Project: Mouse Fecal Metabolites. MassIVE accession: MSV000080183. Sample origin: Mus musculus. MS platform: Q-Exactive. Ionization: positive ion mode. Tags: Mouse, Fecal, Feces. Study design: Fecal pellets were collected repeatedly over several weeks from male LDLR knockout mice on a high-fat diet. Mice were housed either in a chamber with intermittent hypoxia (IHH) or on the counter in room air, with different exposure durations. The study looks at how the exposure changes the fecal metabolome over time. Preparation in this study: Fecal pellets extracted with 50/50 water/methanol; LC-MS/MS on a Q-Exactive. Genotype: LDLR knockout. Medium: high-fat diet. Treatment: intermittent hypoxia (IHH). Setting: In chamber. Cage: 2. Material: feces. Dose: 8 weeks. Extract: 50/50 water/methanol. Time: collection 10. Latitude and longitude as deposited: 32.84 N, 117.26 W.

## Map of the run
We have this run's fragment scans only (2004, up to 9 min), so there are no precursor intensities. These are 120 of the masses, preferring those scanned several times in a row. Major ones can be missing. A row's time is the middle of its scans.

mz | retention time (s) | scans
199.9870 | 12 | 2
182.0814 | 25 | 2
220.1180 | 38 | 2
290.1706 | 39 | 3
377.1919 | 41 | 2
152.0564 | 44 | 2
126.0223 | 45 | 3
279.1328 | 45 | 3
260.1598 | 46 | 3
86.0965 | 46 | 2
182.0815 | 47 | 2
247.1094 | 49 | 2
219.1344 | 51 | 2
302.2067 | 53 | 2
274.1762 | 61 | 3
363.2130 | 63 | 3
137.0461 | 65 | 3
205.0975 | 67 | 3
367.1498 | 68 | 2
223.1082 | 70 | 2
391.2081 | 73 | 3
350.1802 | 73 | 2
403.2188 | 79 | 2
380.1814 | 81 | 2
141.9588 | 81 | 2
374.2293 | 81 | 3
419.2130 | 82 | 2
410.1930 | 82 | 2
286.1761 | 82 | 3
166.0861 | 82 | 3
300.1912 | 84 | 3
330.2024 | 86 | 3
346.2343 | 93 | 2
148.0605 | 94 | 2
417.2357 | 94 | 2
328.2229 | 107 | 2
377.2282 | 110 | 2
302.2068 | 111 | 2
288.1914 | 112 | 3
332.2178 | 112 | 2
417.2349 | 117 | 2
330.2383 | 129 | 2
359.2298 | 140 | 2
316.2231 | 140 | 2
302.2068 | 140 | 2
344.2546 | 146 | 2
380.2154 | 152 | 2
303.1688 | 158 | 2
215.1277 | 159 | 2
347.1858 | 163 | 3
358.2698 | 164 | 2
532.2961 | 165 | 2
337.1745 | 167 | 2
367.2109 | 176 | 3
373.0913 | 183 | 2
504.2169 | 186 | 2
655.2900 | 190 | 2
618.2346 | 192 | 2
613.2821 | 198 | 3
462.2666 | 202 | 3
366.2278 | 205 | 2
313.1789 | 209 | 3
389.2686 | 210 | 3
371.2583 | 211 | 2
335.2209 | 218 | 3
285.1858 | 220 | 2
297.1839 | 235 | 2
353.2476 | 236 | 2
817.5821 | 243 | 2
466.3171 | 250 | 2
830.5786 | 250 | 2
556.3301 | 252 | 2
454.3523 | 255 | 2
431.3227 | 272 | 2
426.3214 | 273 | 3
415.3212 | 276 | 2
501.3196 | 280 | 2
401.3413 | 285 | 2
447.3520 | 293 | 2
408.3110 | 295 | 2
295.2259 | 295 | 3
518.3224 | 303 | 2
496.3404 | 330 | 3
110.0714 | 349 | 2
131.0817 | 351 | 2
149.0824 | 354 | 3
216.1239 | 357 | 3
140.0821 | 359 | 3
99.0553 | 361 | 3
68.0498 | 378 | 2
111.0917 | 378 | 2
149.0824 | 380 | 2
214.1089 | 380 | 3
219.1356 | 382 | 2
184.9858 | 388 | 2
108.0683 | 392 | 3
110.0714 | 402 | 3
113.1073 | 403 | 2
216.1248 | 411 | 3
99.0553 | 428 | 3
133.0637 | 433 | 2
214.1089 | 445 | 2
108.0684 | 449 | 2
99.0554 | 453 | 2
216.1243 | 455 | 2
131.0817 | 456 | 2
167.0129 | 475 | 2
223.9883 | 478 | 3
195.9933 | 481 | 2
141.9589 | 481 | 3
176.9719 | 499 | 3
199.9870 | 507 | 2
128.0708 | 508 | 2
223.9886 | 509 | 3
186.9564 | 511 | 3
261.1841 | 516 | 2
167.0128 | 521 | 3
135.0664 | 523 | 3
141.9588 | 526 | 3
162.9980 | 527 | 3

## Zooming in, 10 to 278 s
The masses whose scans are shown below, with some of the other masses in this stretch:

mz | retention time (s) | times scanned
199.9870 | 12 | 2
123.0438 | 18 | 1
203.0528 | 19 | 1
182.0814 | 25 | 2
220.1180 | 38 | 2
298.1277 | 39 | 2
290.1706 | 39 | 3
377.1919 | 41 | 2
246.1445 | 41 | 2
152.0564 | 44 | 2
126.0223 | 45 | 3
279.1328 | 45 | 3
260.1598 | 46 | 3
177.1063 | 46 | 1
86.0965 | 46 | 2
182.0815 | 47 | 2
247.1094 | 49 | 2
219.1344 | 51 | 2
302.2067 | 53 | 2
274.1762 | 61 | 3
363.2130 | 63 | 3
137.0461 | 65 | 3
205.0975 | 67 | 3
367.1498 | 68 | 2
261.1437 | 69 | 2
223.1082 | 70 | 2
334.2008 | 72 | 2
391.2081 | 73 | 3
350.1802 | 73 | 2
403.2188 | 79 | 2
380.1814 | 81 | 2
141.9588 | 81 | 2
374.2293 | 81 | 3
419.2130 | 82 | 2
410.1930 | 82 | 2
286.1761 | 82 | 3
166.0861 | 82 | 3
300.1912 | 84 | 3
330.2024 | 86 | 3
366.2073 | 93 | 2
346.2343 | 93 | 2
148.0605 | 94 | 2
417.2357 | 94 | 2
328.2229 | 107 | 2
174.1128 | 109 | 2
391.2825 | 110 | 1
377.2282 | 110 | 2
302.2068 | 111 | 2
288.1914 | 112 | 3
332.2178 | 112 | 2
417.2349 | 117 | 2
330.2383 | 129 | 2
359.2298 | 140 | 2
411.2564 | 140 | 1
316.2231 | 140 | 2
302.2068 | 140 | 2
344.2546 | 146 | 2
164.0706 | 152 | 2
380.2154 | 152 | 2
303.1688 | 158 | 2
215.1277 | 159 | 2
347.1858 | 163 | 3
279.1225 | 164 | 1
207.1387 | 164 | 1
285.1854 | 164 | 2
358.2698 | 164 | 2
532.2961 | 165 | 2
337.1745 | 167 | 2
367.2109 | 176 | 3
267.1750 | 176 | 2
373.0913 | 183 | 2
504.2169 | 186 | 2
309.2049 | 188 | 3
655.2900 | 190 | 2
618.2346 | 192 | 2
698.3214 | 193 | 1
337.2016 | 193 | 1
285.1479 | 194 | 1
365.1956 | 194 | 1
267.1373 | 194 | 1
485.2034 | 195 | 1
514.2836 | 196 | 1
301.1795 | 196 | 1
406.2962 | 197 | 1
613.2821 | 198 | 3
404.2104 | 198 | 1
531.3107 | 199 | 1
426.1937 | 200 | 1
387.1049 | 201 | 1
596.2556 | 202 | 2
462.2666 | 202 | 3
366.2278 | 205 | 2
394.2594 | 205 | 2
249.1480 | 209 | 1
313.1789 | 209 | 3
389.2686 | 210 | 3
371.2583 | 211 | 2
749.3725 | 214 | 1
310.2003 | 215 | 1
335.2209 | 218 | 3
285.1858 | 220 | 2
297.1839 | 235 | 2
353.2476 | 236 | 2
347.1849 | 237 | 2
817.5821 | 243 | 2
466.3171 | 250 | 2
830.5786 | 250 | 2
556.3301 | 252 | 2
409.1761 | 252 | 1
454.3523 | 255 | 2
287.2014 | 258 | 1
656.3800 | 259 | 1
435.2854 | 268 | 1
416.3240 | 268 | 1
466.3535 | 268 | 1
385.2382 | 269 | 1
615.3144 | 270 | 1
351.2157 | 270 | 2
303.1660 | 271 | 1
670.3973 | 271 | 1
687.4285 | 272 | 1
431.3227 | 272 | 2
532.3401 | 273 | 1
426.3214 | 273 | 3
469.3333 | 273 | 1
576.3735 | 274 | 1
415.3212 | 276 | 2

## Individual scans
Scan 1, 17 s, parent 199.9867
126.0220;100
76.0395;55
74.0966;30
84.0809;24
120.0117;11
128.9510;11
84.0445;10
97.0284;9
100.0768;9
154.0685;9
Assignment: Likely inorganic or metal-containing ion. A better scan would help confirm this. Estimated probability 0.76.

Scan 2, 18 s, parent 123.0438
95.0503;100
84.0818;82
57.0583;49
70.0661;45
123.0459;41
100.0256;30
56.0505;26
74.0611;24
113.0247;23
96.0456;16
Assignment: Low-mass fragments fit 95.0503 C6H7O+, 74.0611 C3H8NO+.

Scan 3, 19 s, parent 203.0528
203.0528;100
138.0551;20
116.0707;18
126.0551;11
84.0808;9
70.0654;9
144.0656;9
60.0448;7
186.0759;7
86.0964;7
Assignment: Low-mass fragments fit 60.0448 C2H6NO+.

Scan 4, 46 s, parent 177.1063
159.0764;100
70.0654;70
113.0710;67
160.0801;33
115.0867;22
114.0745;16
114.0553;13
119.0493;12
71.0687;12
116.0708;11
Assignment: [M+H]+ of C6H13N3O3, probably Citrulline, NC(=O)NCCCC(N)C(=O)O. What was isolated is the M+1 isotope of that ion. Estimated probability 0.85.

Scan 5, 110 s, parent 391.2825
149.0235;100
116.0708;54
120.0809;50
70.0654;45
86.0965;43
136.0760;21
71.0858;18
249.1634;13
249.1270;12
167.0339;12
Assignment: Low-mass fragments fit 120.0809 C8H10N+, 116.0708 C5H10NO2+, 86.0965 C5H12N+, 71.0858 C5H11+, 70.0654 C4H8N+. Possible markers: 120.0809 (phenylalanine immonium), 86.0965 (leucine or isoleucine immonium), 70.0654 (proline immonium).

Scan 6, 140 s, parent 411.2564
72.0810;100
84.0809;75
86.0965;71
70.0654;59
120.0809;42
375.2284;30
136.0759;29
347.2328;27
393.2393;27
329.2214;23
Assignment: Low-mass fragments fit 120.0809 C8H10N+, 86.0965 C5H12N+, 84.0809 C5H10N+, 72.0810 C4H10N+, 70.0654 C4H8N+. Possible markers: 120.0809 (phenylalanine immonium), 86.0965 (leucine or isoleucine immonium), 84.0809 (lysine or pipecolate immonium).

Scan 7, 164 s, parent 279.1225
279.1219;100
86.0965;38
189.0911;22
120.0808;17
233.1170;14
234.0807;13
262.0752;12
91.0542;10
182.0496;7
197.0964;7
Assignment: Neutral losses: CH2O2 to 233.1170. Low-mass fragments fit 120.0808 C8H10N+, 91.0542 C7H7+, 86.0965 C5H12N+. Possible markers: 120.0808 (phenylalanine immonium), 91.0542 (benzyl or tropylium), 86.0965 (leucine or isoleucine immonium).

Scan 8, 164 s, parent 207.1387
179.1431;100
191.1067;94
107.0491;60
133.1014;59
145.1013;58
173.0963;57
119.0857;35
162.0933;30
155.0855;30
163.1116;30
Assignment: The ion is C13H19O2+. Estimated probability 1.00.
Peaks: 191.1067 C12H15O2+ (CH4 lost); 179.1431 C12H19O+ (CO lost); 173.0963 C12H13O+; 163.1116 C11H15O+ (C2H4O lost); 155.0855 C12H11+; 145.1013 C11H13+ (C2H6O2 lost); 133.1014 C10H13+ (C3H6O2 lost); 119.0857 C9H11+ (C4H8O2 lost); 107.0491 C7H7O+

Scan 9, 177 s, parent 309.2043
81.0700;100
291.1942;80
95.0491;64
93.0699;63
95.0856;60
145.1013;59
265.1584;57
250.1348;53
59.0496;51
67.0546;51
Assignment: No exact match. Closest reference: FA 18:3;O2 ([M+H-H2O]+ 293.2111), shifted by +15.9949 (+O). That gives C18H29O4+. The scaffold is a hypothesis.
Peaks: 291.1942 C18H27O3+ (H2O lost); 145.1013 C11H13+; 95.0856 C7H11+; 95.0491 C6H7O+; 93.0699 C7H9+; 81.0700 C6H9+; 67.0546 C5H7+

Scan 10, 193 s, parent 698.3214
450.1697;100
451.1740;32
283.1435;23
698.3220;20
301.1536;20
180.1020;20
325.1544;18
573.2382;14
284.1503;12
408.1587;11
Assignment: C35H48N5O8S+; most likely C35H47N5O8S as [M+H]+. No structure assigned. Estimated probability 0.85.
Peaks: 698.3220 C35H48N5O8S+ precursor; 180.1020 C10H14NO2+

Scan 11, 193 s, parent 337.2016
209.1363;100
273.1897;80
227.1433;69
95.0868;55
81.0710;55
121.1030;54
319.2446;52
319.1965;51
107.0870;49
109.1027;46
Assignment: Low-mass fragments fit 95.0868 C7H11+, 81.0710 C6H9+.

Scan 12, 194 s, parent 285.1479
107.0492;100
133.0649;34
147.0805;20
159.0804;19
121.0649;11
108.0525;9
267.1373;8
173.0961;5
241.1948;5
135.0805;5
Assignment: Neutral formula C18H22O4 ([M+H-H2O]+); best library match Enterodiol, SMILES OCC(Cc1cccc(O)c1)C(CO)Cc1cccc(O)c1.
Peaks: 267.1373 C18H19O2+ (H2O lost); 173.0961 C12H13O+; 159.0804 C11H11O+; 147.0805 C10H11O+; 135.0805 C9H11O+; 133.0649 C9H9O+; 121.0649 C8H9O+; 107.0492 C7H7O+ from *Cc1cccc(O)c1

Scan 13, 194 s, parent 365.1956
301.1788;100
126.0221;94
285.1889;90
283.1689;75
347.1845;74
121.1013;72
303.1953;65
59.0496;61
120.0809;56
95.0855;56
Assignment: Neutral losses: H2O to 347.1845, CH2O2 + H2O to 301.1788. Low-mass fragments fit 121.1013 C9H13+, 120.0809 C8H10N+, 95.0855 C7H11+, 59.0496 C3H7O+. Possible markers: 120.0809 (phenylalanine immonium).

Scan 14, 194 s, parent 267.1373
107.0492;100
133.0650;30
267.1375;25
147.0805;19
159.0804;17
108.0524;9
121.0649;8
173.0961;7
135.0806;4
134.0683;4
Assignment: Comes out with scan 12, and together they fit one molecule, C18H22O4, as [M+H-H2O]+ there and [M+H-2H2O]+ here. So this ion is probably C18H19O2+.
Peaks: 267.1375 C18H19O2+ precursor; 173.0961 C12H13O+ (C6H6O lost); 159.0804 C11H11O+; 147.0805 C10H11O+; 133.0650 C9H9O+; 121.0649 C8H9O+; 107.0492 C7H7O+
Possible structures for C18H18O2 [M+H]+ (probability): 4b,5,6,10b,11,12-hexahydrochrysene-2,8-diol, Oc1ccc2c(c1)CCC1c3ccc(O)cc3CCC21 (0.08); Oc1ccc2c(c1)CCC1(C2)Cc2ccc(O)cc2C1 (0.05); Oc1ccc2c(c1)CC1(CC2)Cc2ccc(O)cc2C1 (0.04); other (0.83)

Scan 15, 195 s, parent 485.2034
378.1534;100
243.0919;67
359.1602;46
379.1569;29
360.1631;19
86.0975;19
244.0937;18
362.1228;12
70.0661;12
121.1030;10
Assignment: Low-mass fragments fit 86.0975 C5H12N+, 70.0661 C4H8N+. Possible markers: 86.0975 (leucine or isoleucine immonium).

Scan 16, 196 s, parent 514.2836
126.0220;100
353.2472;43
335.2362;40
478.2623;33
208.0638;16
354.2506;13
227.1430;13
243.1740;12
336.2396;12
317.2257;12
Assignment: [M+H]+ of C26H43NO7S; best candidate, uncertain: 7-oxo-taurodeoxycholate, CC(CCC(=O)NCCS(=O)(=O)O)C1CCC2C3C(=O)CC4CC(O)CCC4(C)C3CC(O)C12C. Estimated probability 0.51.
Peaks: 478.2623 C26H40NO5S+ (2 H2O lost); 353.2472 C24H33O2+; 335.2362 C24H31O+; 317.2257 C24H29+; 243.1740 C17H23O+; 227.1430 C16H19O+; 208.0638 C7H14NO4S+; 126.0220 C2H8NO3S+
Possible structures for C26H43NO7S [M+H]+ (probability): 7-oxo-taurodeoxycholate, CC(CCC(=O)NCCS(=O)(=O)O)C1CCC2C3C(=O)CC4CC(O)CCC4(C)C3CC(O)C12C (0.51); other (0.49)

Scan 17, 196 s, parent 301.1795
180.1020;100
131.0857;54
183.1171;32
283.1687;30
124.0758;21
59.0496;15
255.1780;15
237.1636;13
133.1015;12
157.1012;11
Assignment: The ion is C19H25O3+. Estimated probability 0.97.
Peaks: 283.1687 C19H23O2+ (H2O lost); 237.1636 C18H21+ (CH2O2 + H2O lost); 183.1171 C14H15+; 157.1012 C12H13+; 133.1015 C10H13+; 131.0857 C10H11+; 59.0496 C3H7O+

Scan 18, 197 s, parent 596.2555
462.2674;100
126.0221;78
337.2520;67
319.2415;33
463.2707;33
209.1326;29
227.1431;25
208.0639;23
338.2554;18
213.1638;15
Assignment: Tentatively 3-Sulfocholyltaurine, CC(CCC(=O)NCCS(=O)(=O)O)C1CCC2C3C(O)CC4CC(OS(=O)(=O)O)CCC4(C)C3CC(O)C12C or a related isomer (C26H45NO10S2, [M+H]+). Estimated probability 0.52.
Peaks: 337.2520 C24H33O+; 319.2415 C24H31+; 227.1431 C16H19O+; 213.1638 C16H21+; 209.1326 C16H17+; 208.0639 C7H14NO4S+; 126.0221 C2H8NO3S+
Possible structures for C26H45NO10S2 [M+H]+ (probability): 3-Sulfocholyltaurine, CC(CCC(=O)NCCS(=O)(=O)O)C1CCC2C3C(O)CC4CC(OS(=O)(=O)O)CCC4(C)C3CC(O)C12C (0.40); CC(CCC(=O)NCCS(=O)(=O)O)C1CCC2C3C(OS(=O)(=O)O)CC4CC(O)CCC4(C)C3CC(O)C12C (0.13); CC(CCC(=O)NCCS(=O)(=O)O)C1CCC2C3C(OS(=O)(=O)O)C(O)C4CC(O)CCC4(C)C3CCC12C (0.06); other (0.41)

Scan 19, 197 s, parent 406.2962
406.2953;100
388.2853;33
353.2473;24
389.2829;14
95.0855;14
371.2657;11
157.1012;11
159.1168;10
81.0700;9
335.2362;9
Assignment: The ion is C24H40NO4+. A better scan would help confirm this. Estimated probability 0.90.
Peaks: 406.2953 C24H40NO4+ precursor; 388.2853 C24H38NO3+ (H2O lost); 353.2473 C24H33O2+ (2 H2O + NH3 lost); 335.2362 C24H31O+; 159.1168 C12H15+; 157.1012 C12H13+; 95.0855 C7H11+; 81.0700 C6H9+

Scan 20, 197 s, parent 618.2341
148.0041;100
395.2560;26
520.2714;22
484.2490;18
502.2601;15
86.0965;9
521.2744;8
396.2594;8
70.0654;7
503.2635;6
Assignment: Tentatively 3-Sulfocholyltaurine, CC(CCC(=O)NCCS(=O)(=O)O)C1CCC2C3C(O)CC4CC(OS(=O)(=O)O)CCC4(C)C3CC(O)C12C or a related isomer (C26H45NO10S2, [M+Na]+). Estimated probability 0.52.
Peaks: 520.2714 C26H43NNaO6S+ (H2O4S lost); 86.0965 C5H12N+; 70.0654 C4H8N+
Possible structures for C26H45NO10S2 [M+Na]+ (probability): 3-Sulfocholyltaurine, CC(CCC(=O)NCCS(=O)(=O)O)C1CCC2C3C(O)CC4CC(OS(=O)(=O)O)CCC4(C)C3CC(O)C12C (0.14); CC(CCC(=O)NCCS(=O)(=O)O)C1CCC2C3C(OS(=O)(=O)O)CC4CC(O)CCC4(C)C3CC(O)C12C (0.09); CC(CCC(=O)NCCS(=O)(=O)O)C1CCC2C3C(OS(=O)(=O)O)C(O)C4CC(O)CCC4(C)C3CCC12C (0.07); other (0.70)

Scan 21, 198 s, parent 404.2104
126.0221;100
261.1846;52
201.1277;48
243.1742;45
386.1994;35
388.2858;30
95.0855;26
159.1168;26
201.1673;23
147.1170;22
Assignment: Ion formula probably C19H34NO6S+. Estimated probability 0.55.
Peaks: 386.1994 C19H32NO5S+ (H2O lost); 261.1846 C17H25O2+; 243.1742 C17H23O+; 201.1673 C12H25S+; 201.1277 C14H17O+; 159.1168 C12H15+; 147.1170 C11H15+; 126.0221 C2H8NO3S+; 95.0855 C7H11+

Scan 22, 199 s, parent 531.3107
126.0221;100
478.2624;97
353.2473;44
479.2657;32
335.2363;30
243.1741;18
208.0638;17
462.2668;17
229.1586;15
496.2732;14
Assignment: Comes out with scan 16, and the two masses fit one molecule, C26H43NO7S, as [M+H]+ there and [M+NH4]+ here. So this ion is probably C26H47N2O7S+.
Peaks: 496.2732 C26H42NO6S+ (H2O + NH3 lost); 478.2624 C26H40NO5S+ (2 H2O + NH3 lost); 243.1741 C17H23O+; 229.1586 C16H21O+; 208.0638 C7H14NO4S+; 126.0221 C2H8NO3S+
Possible structures for C26H43NO7S [M+NH4]+ (probability): CC(CCC(=O)NCCS(=O)(=O)O)C1CCC2C3C(=O)C(O)C4CC(O)CCC4(C)C3CCC12C (in silico) (0.14); other (0.86)

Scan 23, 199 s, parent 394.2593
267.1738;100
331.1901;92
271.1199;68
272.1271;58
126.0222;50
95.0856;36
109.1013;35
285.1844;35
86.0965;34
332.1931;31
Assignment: Ion formula probably C22H36NO5+. Estimated probability 0.88.
Peaks: 331.1901 C20H27O4+; 285.1844 C19H25O2+; 267.1738 C19H23O+; 109.1013 C8H13+; 95.0856 C7H11+

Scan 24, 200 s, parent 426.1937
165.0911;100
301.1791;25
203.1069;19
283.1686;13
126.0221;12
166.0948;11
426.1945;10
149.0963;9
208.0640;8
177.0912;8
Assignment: C21H32NO6S+; most likely C21H31NO6S as [M+H]+. No structure assigned. Estimated probability 0.83.
Peaks: 426.1945 C21H32NO6S+ precursor; 301.1791 C19H25O3+; 283.1686 C19H23O2+; 208.0640 C7H14NO4S+; 203.1069 C13H15O2+; 177.0912 C11H13O2+; 165.0911 C10H13O2+; 149.0963 C10H13O+; 126.0221 C2H8NO3S+

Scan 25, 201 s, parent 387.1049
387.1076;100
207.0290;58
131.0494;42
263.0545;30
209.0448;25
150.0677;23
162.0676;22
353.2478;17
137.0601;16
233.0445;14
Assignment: Formula candidates: C15H19N2O10+, score 0.13.

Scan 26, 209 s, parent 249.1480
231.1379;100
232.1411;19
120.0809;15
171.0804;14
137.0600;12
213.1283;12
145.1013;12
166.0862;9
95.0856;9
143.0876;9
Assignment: Formula C15H20O3, ion [M+H]+. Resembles parthenolide (C=C1C(=O)OC2C1CCC(C)=CCCC1(C)OC21) but not peak for peak; possibly an isomer.
Peaks: 231.1379 C15H19O2+ (H2O lost); 213.1283 C15H17O+ (2 H2O lost); 171.0804 C12H11O+; 145.1013 C11H13+; 137.0600 C8H9O2+; 95.0856 C7H11+

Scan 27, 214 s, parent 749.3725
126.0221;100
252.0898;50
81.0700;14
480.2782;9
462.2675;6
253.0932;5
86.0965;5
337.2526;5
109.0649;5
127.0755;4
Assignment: Low-mass fragments fit 86.0965 C5H12N+, 81.0700 C6H9+.

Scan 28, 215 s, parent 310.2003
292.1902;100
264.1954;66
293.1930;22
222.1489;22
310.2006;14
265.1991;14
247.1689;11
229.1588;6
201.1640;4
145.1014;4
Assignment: The ion is C17H28NO4+. Estimated probability 0.92.
Peaks: 310.2006 C17H28NO4+ precursor; 292.1902 C17H26NO3+ (H2O lost); 264.1954 C16H26NO2+ (CH2O2 lost); 247.1689 C16H23O2+ (CH5NO2 lost); 229.1588 C16H21O+; 222.1489 C13H20NO2+ (C4H8O2 lost); 201.1640 C15H21+

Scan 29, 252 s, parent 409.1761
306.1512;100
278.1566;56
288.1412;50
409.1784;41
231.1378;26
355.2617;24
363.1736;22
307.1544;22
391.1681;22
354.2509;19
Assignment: Neutral losses: H2O to 391.1681. Formula candidates: C20H29N2O5S+, score 0.14.

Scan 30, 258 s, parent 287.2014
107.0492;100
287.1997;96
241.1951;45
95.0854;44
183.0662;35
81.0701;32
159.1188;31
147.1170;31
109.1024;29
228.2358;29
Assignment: The ion is C19H27O2+. A better scan would help confirm this. Estimated probability 0.92.
Peaks: 287.1997 C19H27O2+ precursor; 241.1951 C18H25+ (CH2O2 lost); 147.1170 C11H15+; 109.1024 C8H13+; 107.0492 C7H7O+; 95.0854 C7H11+; 81.0701 C6H9+

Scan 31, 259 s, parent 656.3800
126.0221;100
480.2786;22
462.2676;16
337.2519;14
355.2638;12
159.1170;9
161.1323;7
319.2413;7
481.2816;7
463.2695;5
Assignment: C34H58NO9S+; most likely C34H57NO9S as [M+H]+. No structure assigned. Estimated probability 0.90.
Peaks: 480.2786 C26H42NO5S+; 355.2638 C24H35O2+; 337.2519 C24H33O+; 319.2413 C24H31+; 161.1323 C12H17+; 159.1170 C12H15+; 126.0221 C2H8NO3S+

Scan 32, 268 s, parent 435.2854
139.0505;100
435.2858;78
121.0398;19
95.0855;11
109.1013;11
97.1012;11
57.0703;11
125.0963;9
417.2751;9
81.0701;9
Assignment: C24H39N2O5+; most likely C24H38N2O5 as [M+H]+. No structure assigned. A better scan would help confirm this. Estimated probability 0.84.
Peaks: 435.2858 C24H39N2O5+ precursor; 417.2751 C24H37N2O4+ (H2O lost); 139.0505 C6H7N2O2+; 125.0963 C8H13O+; 121.0398 C6H5N2O+; 109.1013 C8H13+; 97.1012 C7H13+; 95.0855 C7H11+; 81.0701 C6H9+; 57.0703 C4H9+

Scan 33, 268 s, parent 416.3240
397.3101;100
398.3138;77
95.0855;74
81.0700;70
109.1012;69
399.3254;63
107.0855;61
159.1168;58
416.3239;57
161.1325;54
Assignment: C27H43O3+; most likely C27H46O5 as [M+H-2H2O]+. No structure assigned. What was isolated is the M+1 isotope of that ion. Estimated probability 0.82.

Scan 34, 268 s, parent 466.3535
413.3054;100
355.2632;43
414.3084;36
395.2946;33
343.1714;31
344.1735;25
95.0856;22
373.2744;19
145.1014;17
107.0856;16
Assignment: C27H48NO5+; most likely C27H44O5 as [M+NH4]+. No structure assigned. Estimated probability 0.85. Class: Steroids and steroid derivatives.
Peaks: 413.3054 C27H41O3+ (2 H2O + NH3 lost); 395.2946 C27H39O2+; 373.2744 C24H37O3+; 355.2632 C24H35O2+; 145.1014 C11H13+; 107.0856 C8H11+; 95.0856 C7H11+
Possible structures for C27H44O5 [M+NH4]+ (probability): 7beta,12alpha-Dihydroxy-3-oxo-5beta-cholestan-26-oic acid, CC(CCCC(C)C1CCC2C3C(O)CC4CC(=O)CCC4(C)C3CC(O)C12C)C(=O)O (0.21); CC(CCC(O)C(C)C(=O)O)C1CCC2C3C(O)C=C4CC(O)CCC4(C)C3CCC12C (0.04); C=CCC1C(O)C2C(CC(O)C3(C)C(C(C)CCC(=O)O)CCC23)C2(C)CCC(O)CC12 (0.04); other (0.71)

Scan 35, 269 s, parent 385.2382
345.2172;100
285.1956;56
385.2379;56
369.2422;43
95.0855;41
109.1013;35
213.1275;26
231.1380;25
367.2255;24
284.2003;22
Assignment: The ion is C24H33O4+. Estimated probability 1.00.
Peaks: 385.2379 C24H33O4+ precursor; 367.2255 C24H31O3+ (H2O lost); 231.1380 C15H19O2+; 213.1275 C15H17O+; 109.1013 C8H13+; 95.0855 C7H11+

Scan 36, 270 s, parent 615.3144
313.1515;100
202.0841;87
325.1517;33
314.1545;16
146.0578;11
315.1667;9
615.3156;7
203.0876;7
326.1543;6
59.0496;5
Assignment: [M+Na]+ of C33H44N4O6, probably Urobilinogen, CCC1=C(C)C(Cc2[nH]c(Cc3[nH]c(CC4NC(=O)C(C)=C4CC)c(C)c3CCC(=O)O)c(CCC(=O)O)c2C)NC1=O. Estimated probability 0.73.
Peaks: 615.3156 C33H44N4NaO6+ precursor; 202.0841 C10H13NNaO2+; 146.0578 C7H9NNaO+; 59.0496 C3H7O+
Possible structures for C33H44N4O6 [M+Na]+ (probability): Urobilinogen, CCC1=C(C)C(Cc2[nH]c(Cc3[nH]c(CC4NC(=O)C(C)=C4CC)c(C)c3CCC(=O)O)c(CCC(=O)O)c2C)NC1=O (0.73); CCC1=C(C)C(Cc2[nH]c(Cc3[nH]c(CC4NC(=O)C(CC)=C4C)c(C)c3CCC(=O)O)c(CCC(=O)O)c2C)NC1=O (0.08); other (0.19)

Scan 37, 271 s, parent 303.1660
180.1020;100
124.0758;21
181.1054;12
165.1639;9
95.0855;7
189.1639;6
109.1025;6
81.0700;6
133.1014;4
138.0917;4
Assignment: Low-mass fragments fit 165.1639 C12H21+, 109.1025 C8H13+, 95.0855 C7H11+, 81.0700 C6H9+.

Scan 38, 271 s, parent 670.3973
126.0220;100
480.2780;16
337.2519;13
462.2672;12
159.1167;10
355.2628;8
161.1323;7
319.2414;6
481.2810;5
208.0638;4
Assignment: Ion formula probably C35H60NO9S+. Estimated probability 0.72.
Peaks: 480.2780 C26H42NO5S+; 355.2628 C24H35O2+; 337.2519 C24H33O+; 319.2414 C24H31+; 208.0638 C7H14NO4S+; 161.1323 C12H17+; 159.1167 C12H15+; 126.0220 C2H8NO3S+

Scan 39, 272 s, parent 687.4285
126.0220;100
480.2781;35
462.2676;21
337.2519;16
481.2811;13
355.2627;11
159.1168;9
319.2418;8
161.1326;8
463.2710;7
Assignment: Low-mass fragments fit 161.1326 C12H17+, 159.1168 C12H15+.

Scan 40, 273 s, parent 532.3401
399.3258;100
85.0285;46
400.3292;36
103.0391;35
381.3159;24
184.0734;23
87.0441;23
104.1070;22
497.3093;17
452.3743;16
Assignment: Neutral losses: HPO3 to 452.3743. Low-mass fragments fit 104.1070 C5H14NO+, 103.0391 C4H7O3+, 87.0441 C4H7O2+, 85.0285 C4H5O2+. Possible markers: 104.1070 (choline).

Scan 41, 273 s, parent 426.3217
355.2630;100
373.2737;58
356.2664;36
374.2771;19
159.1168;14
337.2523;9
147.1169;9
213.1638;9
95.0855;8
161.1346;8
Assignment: C24H40O5, seen as [M+NH4]+. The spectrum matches cholic acid, CC(CCC(=O)O)C1CCC2C3C(O)CC4CC(O)CCC4(C)C3CC(O)C12C (MSI level 2). No standard was run, so an isomer is possible.
Peaks: 373.2737 C24H37O3+ (2 H2O + NH3 lost); 355.2630 C24H35O2+; 337.2523 C24H33O+; 213.1638 C16H21+; 159.1168 C12H15+; 147.1169 C11H15+; 95.0855 C7H11+

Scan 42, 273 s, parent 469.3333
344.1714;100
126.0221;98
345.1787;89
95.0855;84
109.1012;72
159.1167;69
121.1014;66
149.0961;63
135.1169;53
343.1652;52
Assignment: C30H45O4+; most likely C30H44O4 as [M+H]+. No structure assigned. A better scan would help confirm this. Estimated probability 0.78.
Peaks: 159.1167 C12H15+; 149.0961 C10H13O+; 135.1169 C10H15+; 121.1014 C9H13+; 109.1012 C8H13+; 95.0855 C7H11+

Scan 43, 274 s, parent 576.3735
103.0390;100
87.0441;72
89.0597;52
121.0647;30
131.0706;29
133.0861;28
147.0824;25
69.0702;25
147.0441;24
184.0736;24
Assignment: C29H54NO10+; most likely C29H50O10 as [M+NH4]+. No structure assigned. Estimated probability 0.89.
Peaks: 147.0441 C9H7O2+; 133.0861 C6H13O3+; 131.0706 C6H11O3+; 121.0647 C8H9O+; 103.0390 C4H7O3+; 89.0597 C4H9O2+; 87.0441 C4H7O2+; 69.0702 C5H9+

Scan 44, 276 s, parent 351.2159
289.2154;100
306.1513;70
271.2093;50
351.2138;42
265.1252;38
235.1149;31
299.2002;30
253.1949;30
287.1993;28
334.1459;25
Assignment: The ion is C20H31O5+. Estimated probability 1.00.
Peaks: 351.2138 C20H31O5+ precursor; 289.2154 C19H29O2+ (CH2O3 lost); 287.1993 C19H27O2+ (CH2O2 + H2O lost); 253.1949 C19H25+

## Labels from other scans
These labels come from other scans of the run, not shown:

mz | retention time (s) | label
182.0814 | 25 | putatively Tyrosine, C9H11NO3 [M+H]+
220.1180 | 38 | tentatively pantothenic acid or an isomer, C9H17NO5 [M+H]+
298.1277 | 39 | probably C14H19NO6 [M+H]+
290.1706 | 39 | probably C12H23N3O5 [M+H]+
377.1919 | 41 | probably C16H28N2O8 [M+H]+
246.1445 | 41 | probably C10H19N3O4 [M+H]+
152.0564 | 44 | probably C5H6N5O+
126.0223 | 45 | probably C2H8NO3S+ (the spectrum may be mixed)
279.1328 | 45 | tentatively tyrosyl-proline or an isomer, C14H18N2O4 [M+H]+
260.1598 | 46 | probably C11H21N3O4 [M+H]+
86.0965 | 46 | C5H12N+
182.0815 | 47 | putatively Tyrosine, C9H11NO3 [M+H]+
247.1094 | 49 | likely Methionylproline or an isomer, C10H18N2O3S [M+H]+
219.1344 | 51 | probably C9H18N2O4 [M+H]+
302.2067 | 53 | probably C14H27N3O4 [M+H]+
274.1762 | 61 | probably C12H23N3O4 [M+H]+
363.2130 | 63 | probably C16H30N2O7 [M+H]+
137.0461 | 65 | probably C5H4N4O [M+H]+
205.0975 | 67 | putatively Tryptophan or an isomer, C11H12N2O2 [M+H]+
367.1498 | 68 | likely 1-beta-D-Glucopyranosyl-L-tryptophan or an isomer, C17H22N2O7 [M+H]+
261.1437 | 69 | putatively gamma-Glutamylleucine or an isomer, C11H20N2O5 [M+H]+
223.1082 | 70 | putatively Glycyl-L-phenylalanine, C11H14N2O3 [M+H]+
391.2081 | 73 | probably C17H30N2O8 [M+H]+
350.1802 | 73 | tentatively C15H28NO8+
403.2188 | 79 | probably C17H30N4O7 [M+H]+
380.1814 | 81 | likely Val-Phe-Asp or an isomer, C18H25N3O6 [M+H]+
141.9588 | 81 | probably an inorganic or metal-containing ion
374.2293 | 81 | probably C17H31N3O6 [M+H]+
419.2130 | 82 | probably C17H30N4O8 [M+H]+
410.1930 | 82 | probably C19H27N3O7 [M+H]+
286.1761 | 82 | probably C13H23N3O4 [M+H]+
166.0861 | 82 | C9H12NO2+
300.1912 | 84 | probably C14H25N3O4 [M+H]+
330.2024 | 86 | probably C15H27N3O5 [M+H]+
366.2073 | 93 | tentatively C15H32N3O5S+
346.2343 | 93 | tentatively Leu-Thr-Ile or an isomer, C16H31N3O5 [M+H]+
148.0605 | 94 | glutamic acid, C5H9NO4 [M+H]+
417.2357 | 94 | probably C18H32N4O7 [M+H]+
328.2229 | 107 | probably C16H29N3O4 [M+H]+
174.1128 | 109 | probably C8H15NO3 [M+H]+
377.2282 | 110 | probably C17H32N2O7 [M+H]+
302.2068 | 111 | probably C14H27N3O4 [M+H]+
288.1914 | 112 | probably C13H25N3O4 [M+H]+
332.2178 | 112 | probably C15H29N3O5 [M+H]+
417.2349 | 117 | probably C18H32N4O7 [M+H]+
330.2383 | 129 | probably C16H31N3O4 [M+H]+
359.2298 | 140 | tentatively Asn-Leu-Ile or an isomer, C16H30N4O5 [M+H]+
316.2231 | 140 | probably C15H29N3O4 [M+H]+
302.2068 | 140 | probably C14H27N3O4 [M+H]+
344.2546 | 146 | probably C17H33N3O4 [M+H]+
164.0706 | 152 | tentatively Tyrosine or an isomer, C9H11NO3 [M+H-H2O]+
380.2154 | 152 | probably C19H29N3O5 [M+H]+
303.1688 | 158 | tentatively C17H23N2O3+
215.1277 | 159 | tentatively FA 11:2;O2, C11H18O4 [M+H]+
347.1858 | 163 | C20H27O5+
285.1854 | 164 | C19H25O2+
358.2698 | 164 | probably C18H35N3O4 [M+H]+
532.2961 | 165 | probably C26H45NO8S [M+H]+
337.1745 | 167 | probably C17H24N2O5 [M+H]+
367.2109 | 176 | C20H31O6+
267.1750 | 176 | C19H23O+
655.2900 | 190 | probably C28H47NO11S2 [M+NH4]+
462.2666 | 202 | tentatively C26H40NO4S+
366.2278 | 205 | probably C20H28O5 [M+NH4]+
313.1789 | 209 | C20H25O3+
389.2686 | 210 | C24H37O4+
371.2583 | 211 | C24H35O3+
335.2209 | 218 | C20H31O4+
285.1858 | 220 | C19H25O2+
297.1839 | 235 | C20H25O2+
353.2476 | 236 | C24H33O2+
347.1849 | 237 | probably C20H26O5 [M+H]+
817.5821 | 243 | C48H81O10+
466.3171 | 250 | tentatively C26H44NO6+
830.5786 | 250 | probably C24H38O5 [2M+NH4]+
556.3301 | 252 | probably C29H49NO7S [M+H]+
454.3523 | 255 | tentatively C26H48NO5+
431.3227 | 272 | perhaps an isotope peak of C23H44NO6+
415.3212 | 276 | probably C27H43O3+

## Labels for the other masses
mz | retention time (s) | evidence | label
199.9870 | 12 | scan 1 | probably an inorganic or metal-containing ion
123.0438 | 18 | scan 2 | no label
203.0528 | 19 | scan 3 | no label
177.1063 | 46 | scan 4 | perhaps an isotope peak of C6H14N3O3+
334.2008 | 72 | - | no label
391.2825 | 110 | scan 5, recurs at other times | no label (perhaps background, or a peak's tail)
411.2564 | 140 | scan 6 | no label
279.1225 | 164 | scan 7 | no label
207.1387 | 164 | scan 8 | C13H19O2+
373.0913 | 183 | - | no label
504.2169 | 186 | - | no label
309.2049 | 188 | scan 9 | C18H29O4+
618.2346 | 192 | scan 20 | tentatively 3-Sulfocholyltaurine or an isomer, C26H45NO10S2 [M+Na]+
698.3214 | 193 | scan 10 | probably C35H47N5O8S [M+H]+
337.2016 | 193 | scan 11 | no label
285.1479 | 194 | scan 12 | putatively Enterodiol, C18H22O4 [M+H-H2O]+
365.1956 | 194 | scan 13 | no label
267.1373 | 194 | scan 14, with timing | probably [M+H-2H2O]+ of the molecule that gives 285.1479 (putatively Enterodiol)
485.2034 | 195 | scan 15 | no label
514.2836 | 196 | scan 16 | tentatively 7-oxo-taurodeoxycholate, C26H43NO7S [M+H]+
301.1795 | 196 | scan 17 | C19H25O3+
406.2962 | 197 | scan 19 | probably C24H40NO4+
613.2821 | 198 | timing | probably [M+NH4]+ of the molecule that gives 596.2556 (tentatively 3-Sulfocholyltaurine or an isomer)
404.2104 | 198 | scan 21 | tentatively C19H34NO6S+
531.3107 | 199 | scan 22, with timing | probably [M+NH4]+ of the molecule that gives 514.2836 (tentatively 7-oxo-taurodeoxycholate)
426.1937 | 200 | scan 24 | probably C21H31NO6S [M+H]+
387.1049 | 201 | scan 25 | no label
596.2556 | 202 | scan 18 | tentatively 3-Sulfocholyltaurine or an isomer, C26H45NO10S2 [M+H]+
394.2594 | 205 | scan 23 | tentatively C22H36NO5+
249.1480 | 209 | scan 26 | tentatively parthenolide or an isomer, C15H20O3 [M+H]+
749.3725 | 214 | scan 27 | no label
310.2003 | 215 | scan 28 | C17H28NO4+
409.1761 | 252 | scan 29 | no label
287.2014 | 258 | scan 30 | probably C19H27O2+
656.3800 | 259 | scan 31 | probably C34H57NO9S [M+H]+
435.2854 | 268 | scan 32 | probably C24H38N2O5 [M+H]+
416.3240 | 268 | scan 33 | perhaps an isotope peak of C27H43O3+
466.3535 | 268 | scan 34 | probably C27H44O5 [M+NH4]+
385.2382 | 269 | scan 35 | C24H33O4+
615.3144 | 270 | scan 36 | likely Urobilinogen, C33H44N4O6 [M+Na]+
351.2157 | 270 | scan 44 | C20H31O5+
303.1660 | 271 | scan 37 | no label
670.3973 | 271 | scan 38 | tentatively C35H60NO9S+
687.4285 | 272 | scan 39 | no label
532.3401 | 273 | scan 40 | no label
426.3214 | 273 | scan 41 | putatively cholic acid, C24H40O5 [M+NH4]+
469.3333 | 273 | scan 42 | probably C30H44O4 [M+H]+
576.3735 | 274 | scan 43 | probably C29H50O10 [M+NH4]+

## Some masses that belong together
- At 194 s, 2 masses probably come from one molecule, putatively Enterodiol (C18H22O4): 285.1479 [M+H-H2O]+ and 267.1373 [M+H-2H2O]+.
- At 196 s, 2 masses probably come from one molecule, tentatively 7-oxo-taurodeoxycholate (C26H43NO7S): 514.2836 [M+H]+ and 531.3107 [M+NH4]+.
- At 202 s, 2 masses probably come from one molecule, tentatively 3-Sulfocholyltaurine or an isomer (C26H45NO10S2): 596.2556 [M+H]+ and 613.2821 [M+NH4]+.